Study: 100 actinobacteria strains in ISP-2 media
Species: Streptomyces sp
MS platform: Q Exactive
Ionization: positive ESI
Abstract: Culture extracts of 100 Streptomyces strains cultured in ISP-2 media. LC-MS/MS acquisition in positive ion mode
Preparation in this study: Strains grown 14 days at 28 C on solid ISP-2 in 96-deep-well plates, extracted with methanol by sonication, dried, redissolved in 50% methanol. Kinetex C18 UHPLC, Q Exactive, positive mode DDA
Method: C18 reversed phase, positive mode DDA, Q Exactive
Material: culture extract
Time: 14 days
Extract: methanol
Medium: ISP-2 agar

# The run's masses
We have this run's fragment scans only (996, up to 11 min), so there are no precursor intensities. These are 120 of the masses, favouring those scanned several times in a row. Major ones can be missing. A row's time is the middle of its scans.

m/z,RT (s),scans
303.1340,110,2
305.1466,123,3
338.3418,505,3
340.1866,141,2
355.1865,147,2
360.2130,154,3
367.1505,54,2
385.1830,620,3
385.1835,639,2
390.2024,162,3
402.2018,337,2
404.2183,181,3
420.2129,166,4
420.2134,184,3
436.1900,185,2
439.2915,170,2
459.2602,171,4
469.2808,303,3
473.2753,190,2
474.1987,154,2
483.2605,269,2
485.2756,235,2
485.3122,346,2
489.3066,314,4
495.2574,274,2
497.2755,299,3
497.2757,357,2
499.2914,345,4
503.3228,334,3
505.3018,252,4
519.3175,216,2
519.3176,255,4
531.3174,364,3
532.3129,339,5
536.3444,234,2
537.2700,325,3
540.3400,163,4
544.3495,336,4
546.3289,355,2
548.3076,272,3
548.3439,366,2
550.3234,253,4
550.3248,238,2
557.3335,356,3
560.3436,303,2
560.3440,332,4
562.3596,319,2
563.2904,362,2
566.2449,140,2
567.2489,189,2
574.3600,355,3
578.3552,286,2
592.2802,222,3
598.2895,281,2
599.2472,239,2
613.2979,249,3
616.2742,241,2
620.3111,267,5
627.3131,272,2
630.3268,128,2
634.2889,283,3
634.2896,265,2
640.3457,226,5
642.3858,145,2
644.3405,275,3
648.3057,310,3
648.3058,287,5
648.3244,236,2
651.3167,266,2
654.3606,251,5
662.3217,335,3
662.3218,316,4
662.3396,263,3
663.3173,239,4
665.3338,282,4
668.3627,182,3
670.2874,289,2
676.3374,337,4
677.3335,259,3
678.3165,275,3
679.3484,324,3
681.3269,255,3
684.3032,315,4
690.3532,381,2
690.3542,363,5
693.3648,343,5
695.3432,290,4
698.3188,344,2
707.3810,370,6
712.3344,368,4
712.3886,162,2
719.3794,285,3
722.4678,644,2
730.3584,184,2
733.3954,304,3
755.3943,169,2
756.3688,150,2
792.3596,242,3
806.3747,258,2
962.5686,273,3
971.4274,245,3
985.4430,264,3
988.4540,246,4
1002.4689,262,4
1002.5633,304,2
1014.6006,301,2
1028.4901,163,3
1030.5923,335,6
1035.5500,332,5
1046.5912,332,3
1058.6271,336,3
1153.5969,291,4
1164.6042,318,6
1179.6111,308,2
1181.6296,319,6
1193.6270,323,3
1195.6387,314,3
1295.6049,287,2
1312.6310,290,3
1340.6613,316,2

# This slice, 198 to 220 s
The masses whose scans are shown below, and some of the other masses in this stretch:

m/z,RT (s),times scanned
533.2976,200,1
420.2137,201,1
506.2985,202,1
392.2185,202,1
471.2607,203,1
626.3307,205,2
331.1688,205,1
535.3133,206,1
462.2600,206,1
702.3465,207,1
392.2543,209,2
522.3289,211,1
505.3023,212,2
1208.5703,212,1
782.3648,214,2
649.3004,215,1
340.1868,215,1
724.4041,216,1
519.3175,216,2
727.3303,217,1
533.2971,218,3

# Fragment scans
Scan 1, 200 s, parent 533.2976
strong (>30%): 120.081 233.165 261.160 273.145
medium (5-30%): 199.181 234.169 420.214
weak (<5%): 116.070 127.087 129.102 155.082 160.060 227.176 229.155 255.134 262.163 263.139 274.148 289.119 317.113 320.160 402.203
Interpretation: Likely formula C27H40N4O7 ([M+H]+, ion C27H41N4O7+). (p = 0.72).
Assigned peaks:
- 420.214: C21H30N3O6+ (loss of C6H11NO)
- 402.203: C21H28N3O5+ (loss of C6H13NO2)
- 273.145: C12H21N2O5+
- 263.139: C14H19N2O3+
- 261.160: C15H21N2O2+
- 233.165: C14H21N2O+
- 227.176: C12H23N2O2+
- 199.181: C11H23N2O+

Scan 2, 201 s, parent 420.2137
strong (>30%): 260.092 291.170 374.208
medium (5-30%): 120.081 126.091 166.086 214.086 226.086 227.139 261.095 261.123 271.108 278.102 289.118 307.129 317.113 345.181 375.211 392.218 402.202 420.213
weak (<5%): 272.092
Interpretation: Tentative composition C21H30N3O6+. (p = 0.78).
Assigned peaks:
- 420.213: precursor
- 402.202: C21H28N3O5+ (loss of H2O)
- 392.218: C20H30N3O5+ (loss of CO)
- 374.208: C20H28N3O4+ (loss of CH2O2)
- 345.181: C19H25N2O4+ (loss of C2H5NO2)
- 317.113: C16H17N2O5+ (loss of C5H13NO)
- 307.129: C15H19N2O5+ (loss of C6H11NO)
- 291.170: C16H23N2O3+ (loss of C5H7NO3)
- 289.118: C15H17N2O4+ (loss of C6H13NO2)
- 278.102: C14H16NO5+ (loss of C7H14N2O)
- 272.092: C15H14NO4+ (loss of C6H16N2O2)
- 271.108: C15H15N2O3+ (loss of C6H15NO3)
- 261.123: C14H17N2O3+ (loss of C7H13NO3)
- 260.092: C14H14NO4+ (loss of C7H16N2O2)
- 227.139: C11H19N2O3+ (loss of C10H11NO3)
- 226.086: C14H12NO2+ (loss of C7H18N2O4)
- 214.086: C13H12NO2+
- 166.086: C9H12NO2+
- 126.091: C7H12NO+

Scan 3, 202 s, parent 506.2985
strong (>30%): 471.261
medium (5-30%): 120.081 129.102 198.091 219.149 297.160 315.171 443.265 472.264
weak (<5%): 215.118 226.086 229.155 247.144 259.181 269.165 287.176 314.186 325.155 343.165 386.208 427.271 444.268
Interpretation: Losses from the precursor: H2O + NH3 to 471.261.

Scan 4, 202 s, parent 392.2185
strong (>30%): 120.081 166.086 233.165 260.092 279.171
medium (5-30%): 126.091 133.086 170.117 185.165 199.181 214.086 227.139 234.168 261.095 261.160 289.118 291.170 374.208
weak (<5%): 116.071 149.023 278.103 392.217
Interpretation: Tentative composition C20H30N3O5+. (p = 0.63).
Assigned peaks:
- 392.217: precursor
- 374.208: C20H28N3O4+ (loss of H2O)
- 291.170: C16H23N2O3+ (loss of C4H7NO2)
- 289.118: C15H17N2O4+ (loss of C5H13NO)
- 279.171: C15H23N2O3+ (loss of C5H7NO2)
- 278.103: C14H16NO5+ (loss of C6H14N2)
- 261.160: C15H21N2O2+ (loss of C5H9NO3)
- 260.092: C14H14NO4+ (loss of C6H16N2O)
- 233.165: C14H21N2O+ (loss of C6H9NO4)
- 227.139: C11H19N2O3+ (loss of C9H11NO2)
- 214.086: C13H12NO2+ (loss of C7H18N2O3)
- 199.181: C11H23N2O+ (loss of C9H7NO4)
- 185.165: C10H21N2O+
- 170.117: C9H16NO2+
- 166.086: C9H12NO2+
- 126.091: C7H12NO+
- 116.071: C5H10NO2+

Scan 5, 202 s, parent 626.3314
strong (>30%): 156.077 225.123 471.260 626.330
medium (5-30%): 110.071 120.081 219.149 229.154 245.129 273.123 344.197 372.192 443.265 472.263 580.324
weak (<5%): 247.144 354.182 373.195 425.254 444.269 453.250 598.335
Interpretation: Tentative composition C31H44N7O7+. (p = 0.88).
Assigned peaks:
- 626.330: precursor
- 598.335: C30H44N7O6+ (loss of CO)
- 580.324: C30H42N7O5+ (loss of CH2O2)
- 471.260: C25H35N4O5+ (loss of C6H9N3O2)
- 453.250: C25H33N4O4+ (loss of C6H11N3O3)
- 443.265: C24H35N4O4+ (loss of C7H9N3O3)
- 354.182: C20H24N3O3+
- 344.197: C19H26N3O3+
- 273.123: C15H17N2O3+
- 247.144: C14H19N2O2+
- 245.129: C14H17N2O2+
- 229.154: C11H21N2O3+
- 225.123: C11H17N2O3+
- 219.149: C13H19N2O+
- 156.077: C6H10N3O2+
- 110.071: C5H8N3+

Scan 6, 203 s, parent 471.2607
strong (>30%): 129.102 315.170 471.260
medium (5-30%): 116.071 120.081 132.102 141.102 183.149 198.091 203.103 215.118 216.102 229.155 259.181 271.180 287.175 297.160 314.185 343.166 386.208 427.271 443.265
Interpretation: Tentative composition C25H35N4O5+. (p = 0.57).
Structure candidates for C25H34N4O5 [M+H]+, most likely first:
- 0.13 CCOc1ccc2c(c1)c(=O)n(CC1CCC(C(=O)N3CCN(C(C)=O)CC3)CC1)c(=O)n2C
- 0.87 other
Assigned peaks:
- 471.260: precursor
- 443.265: C24H35N4O4+ (loss of CO)
- 427.271: C24H35N4O3+ (loss of CO2)
- 386.208: C21H28N3O4+ (loss of C4H7NO)
- 343.166: C19H23N2O4+ (loss of C6H12N2O)
- 315.170: C18H23N2O3+ (loss of C7H12N2O2)
- 314.185: C18H24N3O2+ (loss of C7H11NO3)
- 297.160: C18H21N2O2+ (loss of C7H14N2O3)
- 287.175: C17H23N2O2+ (loss of C8H12N2O3)
- 271.180: C17H23N2O+
- 259.181: C16H23N2O+
- 229.155: C11H21N2O3+
- 216.102: C13H14NO2+
- 215.118: C13H15N2O+
- 203.103: C8H15N2O4+
- 198.091: C13H12NO+
- 183.149: C10H19N2O+
- 141.102: C7H13N2O+
- 132.102: C6H14NO2+
- 129.102: C6H13N2O+
- 116.071: C5H10NO2+

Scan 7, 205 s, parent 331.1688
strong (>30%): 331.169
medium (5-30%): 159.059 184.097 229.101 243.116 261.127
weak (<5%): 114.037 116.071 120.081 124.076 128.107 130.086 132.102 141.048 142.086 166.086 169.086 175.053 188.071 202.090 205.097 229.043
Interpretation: By mass alone: 132.102 C6H14NO2+, 130.086 C6H12NO2+, 128.107 C7H14NO+, 124.076 C7H10NO+, 116.071 C5H10NO2+. Ranked ion formulas (unconfirmed): C15H27N2O4S+, score 0.31.

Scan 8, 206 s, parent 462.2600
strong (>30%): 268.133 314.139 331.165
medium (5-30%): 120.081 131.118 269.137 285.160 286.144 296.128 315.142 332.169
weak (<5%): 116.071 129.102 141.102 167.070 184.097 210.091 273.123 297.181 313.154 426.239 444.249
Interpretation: Tentative composition C24H36N3O6+. (p = 0.57).
Assigned peaks:
- 444.249: C24H34N3O5+ (loss of H2O)
- 426.239: C24H32N3O4+ (loss of 2 H2O)
- 331.165: C18H23N2O4+ (loss of C6H13NO2)
- 314.139: C18H20NO4+ (loss of C6H16N2O2)
- 286.144: C17H20NO3+ (loss of C7H16N2O3)
- 285.160: C17H21N2O2+ (loss of C7H15NO4)
- 268.133: C17H18NO2+ (loss of C7H18N2O4)
- 184.097: C9H14NO3+
- 131.118: C6H15N2O+

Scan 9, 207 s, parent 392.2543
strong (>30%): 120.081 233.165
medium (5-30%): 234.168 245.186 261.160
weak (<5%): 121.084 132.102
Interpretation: [M+H]+ of C21H33N3O4; a weak lead is Phe-Leu-Leu, CC(C)CC(NC(=O)C(CC(C)C)NC(=O)C(N)Cc1ccccc1)C(=O)O or something close to it. (p = 0.53). Class: Polypeptides.
Structure candidates for C21H33N3O4 [M+H]+, most likely first:
- 0.34 Phe-Leu-Leu, CC(C)CC(NC(=O)C(CC(C)C)NC(=O)C(N)Cc1ccccc1)C(=O)O
- 0.14 Phe-Leu-Ile, CCC(C)C(NC(=O)C(CC(C)C)NC(=O)C(N)Cc1ccccc1)C(=O)O
- 0.08 Phe-Ile-Leu, CCC(C)C(NC(=O)C(N)Cc1ccccc1)C(=O)NC(CC(C)C)C(=O)O
- 0.05 Phe-Ile-Ile, CCC(C)C(NC(=O)C(NC(=O)C(N)Cc1ccccc1)C(C)CC)C(=O)O
- 0.39 other
Assigned peaks:
- 261.160: C15H21N2O2+ (loss of C6H13NO2)
- 245.186: C12H25N2O3+ (loss of C9H9NO)
- 233.165: C14H21N2O+ (loss of C7H13NO3)

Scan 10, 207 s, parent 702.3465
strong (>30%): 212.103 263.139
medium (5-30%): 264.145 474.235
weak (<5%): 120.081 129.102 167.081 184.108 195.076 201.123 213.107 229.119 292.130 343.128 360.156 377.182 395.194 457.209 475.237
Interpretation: Unassigned.

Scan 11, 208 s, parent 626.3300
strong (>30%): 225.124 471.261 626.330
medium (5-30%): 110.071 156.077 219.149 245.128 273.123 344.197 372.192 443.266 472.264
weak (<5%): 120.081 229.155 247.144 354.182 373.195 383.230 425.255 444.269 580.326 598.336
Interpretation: Tentative composition C31H44N7O7+. (p = 0.88).
Assigned peaks:
- 626.330: precursor
- 598.336: C30H44N7O6+ (loss of CO)
- 580.326: C30H42N7O5+ (loss of CH2O2)
- 471.261: C25H35N4O5+ (loss of C6H9N3O2)
- 443.266: C24H35N4O4+ (loss of C7H9N3O3)
- 344.197: C19H26N3O3+
- 273.123: C15H17N2O3+
- 247.144: C14H19N2O2+
- 245.128: C14H17N2O2+
- 229.155: C11H21N2O3+
- 225.124: C11H17N2O3+
- 219.149: C13H19N2O+
- 156.077: C6H10N3O2+
- 110.071: C5H8N3+

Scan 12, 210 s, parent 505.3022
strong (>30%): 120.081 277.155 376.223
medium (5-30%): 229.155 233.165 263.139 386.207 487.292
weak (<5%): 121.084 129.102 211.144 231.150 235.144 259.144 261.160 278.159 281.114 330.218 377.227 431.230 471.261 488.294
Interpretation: Tentative composition C26H41N4O6+. (p = 0.72).
Assigned peaks:
- 487.292: C26H39N4O5+ (loss of H2O)
- 386.207: C21H28N3O4+ (loss of C5H13NO2)
- 376.223: C20H30N3O4+ (loss of C6H11NO2)
- 330.218: C19H28N3O2+ (loss of C7H13NO4)
- 277.155: C15H21N2O3+
- 263.139: C14H19N2O3+
- 261.160: C15H21N2O2+
- 259.144: C15H19N2O2+
- 235.144: C13H19N2O2+
- 233.165: C14H21N2O+
- 231.150: C14H19N2O+
- 229.155: C11H21N2O3+

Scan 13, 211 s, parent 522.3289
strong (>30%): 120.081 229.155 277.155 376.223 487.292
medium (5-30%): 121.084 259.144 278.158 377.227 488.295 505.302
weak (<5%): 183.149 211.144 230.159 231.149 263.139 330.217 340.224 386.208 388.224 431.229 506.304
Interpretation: Likely formula C26H43N5O6 ([M+H]+, ion C26H44N5O6+). (p = 0.80).
Assigned peaks:
- 505.302: C26H41N4O6+ (loss of NH3)
- 487.292: C26H39N4O5+ (loss of H2O + NH3)
- 376.223: C20H30N3O4+ (loss of C6H14N2O2)
- 277.155: C15H21N2O3+
- 259.144: C15H19N2O2+
- 229.155: C11H21N2O3+

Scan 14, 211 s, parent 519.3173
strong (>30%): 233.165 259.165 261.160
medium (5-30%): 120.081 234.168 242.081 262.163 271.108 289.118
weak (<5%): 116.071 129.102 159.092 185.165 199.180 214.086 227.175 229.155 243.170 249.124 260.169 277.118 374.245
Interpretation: Likely formula C27H42N4O6 ([M+H]+, ion C27H43N4O6+). (p = 0.96).
Assigned peaks:
- 289.118: C15H17N2O4+
- 277.118: C14H17N2O4+
- 271.108: C15H15N2O3+
- 261.160: C15H21N2O2+
- 259.165: C12H23N2O4+
- 249.124: C13H17N2O3+
- 242.081: C14H12NO3+
- 233.165: C14H21N2O+
- 199.180: C11H23N2O+
- 185.165: C10H21N2O+

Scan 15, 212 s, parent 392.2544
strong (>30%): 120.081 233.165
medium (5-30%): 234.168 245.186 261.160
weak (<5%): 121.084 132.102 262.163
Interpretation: [M+H]+ of C21H33N3O4; a weak lead is Phe-Leu-Leu, CC(C)CC(NC(=O)C(CC(C)C)NC(=O)C(N)Cc1ccccc1)C(=O)O or something close to it. (p = 0.53). Class: Polypeptides.
Structure candidates for C21H33N3O4 [M+H]+, most likely first:
- 0.34 Phe-Leu-Leu, CC(C)CC(NC(=O)C(CC(C)C)NC(=O)C(N)Cc1ccccc1)C(=O)O
- 0.14 Phe-Leu-Ile, CCC(C)C(NC(=O)C(CC(C)C)NC(=O)C(N)Cc1ccccc1)C(=O)O
- 0.08 Phe-Ile-Leu, CCC(C)C(NC(=O)C(N)Cc1ccccc1)C(=O)NC(CC(C)C)C(=O)O
- 0.05 Phe-Ile-Ile, CCC(C)C(NC(=O)C(NC(=O)C(N)Cc1ccccc1)C(C)CC)C(=O)O
- 0.39 other
Assigned peaks:
- 261.160: C15H21N2O2+ (loss of C6H13NO2)
- 245.186: C12H25N2O3+ (loss of C9H9NO)
- 233.165: C14H21N2O+ (loss of C7H13NO3)

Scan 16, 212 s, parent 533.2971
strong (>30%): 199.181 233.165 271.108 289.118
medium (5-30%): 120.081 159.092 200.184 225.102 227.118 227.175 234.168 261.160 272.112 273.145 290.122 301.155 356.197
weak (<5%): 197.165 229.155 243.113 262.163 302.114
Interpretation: Tentative composition C27H41N4O7+. (p = 0.80).
Assigned peaks:
- 356.197: C20H26N3O3+ (loss of C7H15NO4)
- 301.155: C17H21N2O3+
- 289.118: C15H17N2O4+
- 273.145: C12H21N2O5+
- 271.108: C15H15N2O3+
- 261.160: C15H21N2O2+
- 243.113: C14H15N2O2+
- 233.165: C14H21N2O+
- 229.155: C11H21N2O3+
- 227.175: C12H23N2O2+
- 227.118: C14H15N2O+
- 225.102: C14H13N2O+
- 199.181: C11H23N2O+
- 197.165: C11H21N2O+
- 159.092: C10H11N2+

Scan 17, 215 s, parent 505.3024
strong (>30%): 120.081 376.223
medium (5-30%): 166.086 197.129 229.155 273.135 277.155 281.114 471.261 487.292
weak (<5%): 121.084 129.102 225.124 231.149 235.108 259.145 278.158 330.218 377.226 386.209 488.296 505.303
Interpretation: Appears at about the same time as scan 13, and the two masses fit one molecule, C26H43N5O6, as [M+H]+ there and [M+H-NH3]+ here. So this ion is probably C26H41N4O6+.
Assigned peaks:
- 505.303: precursor
- 487.292: C26H39N4O5+ (loss of H2O)
- 471.261: C25H35N4O5+
- 376.223: C20H30N3O4+ (loss of C6H11NO2)
- 330.218: C19H28N3O2+ (loss of C7H13NO4)
- 281.114: C13H17N2O5+
- 277.155: C15H21N2O3+
- 259.145: C15H19N2O2+
- 231.149: C14H19N2O+
- 229.155: C11H21N2O3+
- 197.129: C10H17N2O2+
- 166.086: C9H12NO2+

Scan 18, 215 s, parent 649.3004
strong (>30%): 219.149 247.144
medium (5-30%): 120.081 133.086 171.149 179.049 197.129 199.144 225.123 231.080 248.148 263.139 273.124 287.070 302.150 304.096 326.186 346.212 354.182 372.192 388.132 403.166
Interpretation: By mass alone: 133.086 C6H13O3+.

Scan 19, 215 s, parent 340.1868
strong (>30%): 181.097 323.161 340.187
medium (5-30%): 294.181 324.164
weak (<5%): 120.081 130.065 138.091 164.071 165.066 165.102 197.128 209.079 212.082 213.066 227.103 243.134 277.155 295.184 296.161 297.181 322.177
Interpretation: Likely formula C16H25N3O5 ([M+H]+, ion C16H26N3O5+). (p = 0.72).
Assigned peaks:
- 340.187: precursor
- 323.161: C16H23N2O5+ (loss of NH3)
- 322.177: C16H24N3O4+ (loss of H2O)
- 296.161: C14H22N3O4+ (loss of C2H4O)
- 294.181: C15H24N3O3+ (loss of CH2O2)
- 243.134: C11H19N2O4+ (loss of C5H7NO)
- 181.097: C9H13N2O2+ (loss of C7H13NO3)

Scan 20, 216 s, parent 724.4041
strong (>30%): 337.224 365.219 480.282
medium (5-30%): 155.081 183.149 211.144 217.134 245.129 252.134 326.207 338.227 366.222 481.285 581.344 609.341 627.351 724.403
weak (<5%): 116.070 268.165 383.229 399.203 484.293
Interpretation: Likely formula C37H53N7O8 ([M+H]+, ion C37H54N7O8+). (p = 0.99). Class: Polypeptides.
Structure candidates for C37H53N7O8 [M+H]+, most likely first:
- 0.15 CCC(C)C(NC(=O)C1CCCN1C(=O)CNC(=O)C1CCCN1C(=O)C(Cc1ccccc1)NC(=O)C1CCCN1)C(=O)N1CCCC1C(=O)O (in silico)
- 0.03 CC(C)CC(NC(=O)C1CCCN1C(=O)CNC(=O)C1CCCN1C(=O)C(Cc1ccccc1)NC(=O)C1CCCN1)C(=O)N1CCCC1C(=O)O (in silico)
- 0.82 other
Assigned peaks:
- 724.403: precursor
- 627.351: C32H47N6O7+ (loss of C5H7NO)
- 480.282: C23H38N5O6+
- 252.134: C12H18N3O3+
- 245.129: C14H17N2O2+
- 217.134: C13H17N2O+
- 211.144: C11H19N2O2+
- 183.149: C10H19N2O+
- 155.081: C7H11N2O2+

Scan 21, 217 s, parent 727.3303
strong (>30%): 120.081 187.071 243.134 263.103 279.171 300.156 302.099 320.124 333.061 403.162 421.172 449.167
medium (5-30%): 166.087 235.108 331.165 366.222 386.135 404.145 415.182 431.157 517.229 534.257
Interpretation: Likely formula C35H46N6O11 ([M+H]+, ion C35H47N6O11+). (p = 0.99).
Assigned peaks:
- 534.257: C25H36N5O8+ (loss of C10H11NO3)
- 517.229: C25H33N4O8+
- 449.167: C20H25N4O8+
- 415.182: C17H27N4O8+
- 404.145: C19H22N3O7+
- 386.135: C19H20N3O6+
- 320.124: C15H18N3O5+
- 302.099: C11H16N3O7+
- 300.156: C13H22N3O5+
- 279.171: C15H23N2O3+
- 235.108: C12H15N2O3+
- 187.071: C7H11N2O4+
- 166.087: C9H12NO2+

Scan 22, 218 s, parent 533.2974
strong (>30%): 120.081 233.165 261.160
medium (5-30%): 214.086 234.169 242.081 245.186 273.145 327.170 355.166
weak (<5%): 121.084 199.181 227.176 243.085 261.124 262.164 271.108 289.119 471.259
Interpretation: Likely formula C27H40N4O7 ([M+H]+, ion C27H41N4O7+). (p = 0.73).
Assigned peaks:
- 355.166: C20H23N2O4+ (loss of C7H18N2O3)
- 327.170: C19H23N2O3+
- 273.145: C12H21N2O5+
- 261.160: C15H21N2O2+
- 261.124: C14H17N2O3+
- 245.186: C12H25N2O3+
- 242.081: C14H12NO3+
- 233.165: C14H21N2O+
- 214.086: C13H12NO2+
- 199.181: C11H23N2O+

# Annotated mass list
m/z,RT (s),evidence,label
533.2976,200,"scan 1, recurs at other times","probably C27H40N4O7 [M+H]+ (perhaps background, or a peak's tail)"
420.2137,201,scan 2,tentatively C21H30N3O6+
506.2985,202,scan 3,unlabelled
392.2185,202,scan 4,tentatively C20H30N3O5+
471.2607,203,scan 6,tentatively C25H35N4O5+
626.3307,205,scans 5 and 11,tentatively C31H44N7O7+
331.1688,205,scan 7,unlabelled
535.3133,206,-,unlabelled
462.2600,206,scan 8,tentatively C24H36N3O6+
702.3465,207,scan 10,unlabelled
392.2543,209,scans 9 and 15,"tentatively Phe-Leu-Leu or an isomer, C21H33N3O4 [M+H]+"
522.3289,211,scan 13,probably C26H43N5O6 [M+H]+
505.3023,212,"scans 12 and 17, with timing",probably [M+H-NH3]+ of the molecule that gives 522.3289 (C26H43N5O6)
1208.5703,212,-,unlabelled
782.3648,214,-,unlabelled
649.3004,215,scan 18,unlabelled
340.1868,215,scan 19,probably C16H25N3O5 [M+H]+
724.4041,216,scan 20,probably C37H53N7O8 [M+H]+
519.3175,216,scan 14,probably C27H42N4O6 [M+H]+
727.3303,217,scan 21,probably C35H46N6O11 [M+H]+
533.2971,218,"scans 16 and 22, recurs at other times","probably C27H40N4O7 [M+H]+ (perhaps background, or a peak's tail)"

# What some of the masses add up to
- At 211 s, 2 masses probably come from one molecule, C26H43N5O6: 522.3289 [M+H]+ and 505.3023 [M+H-NH3]+.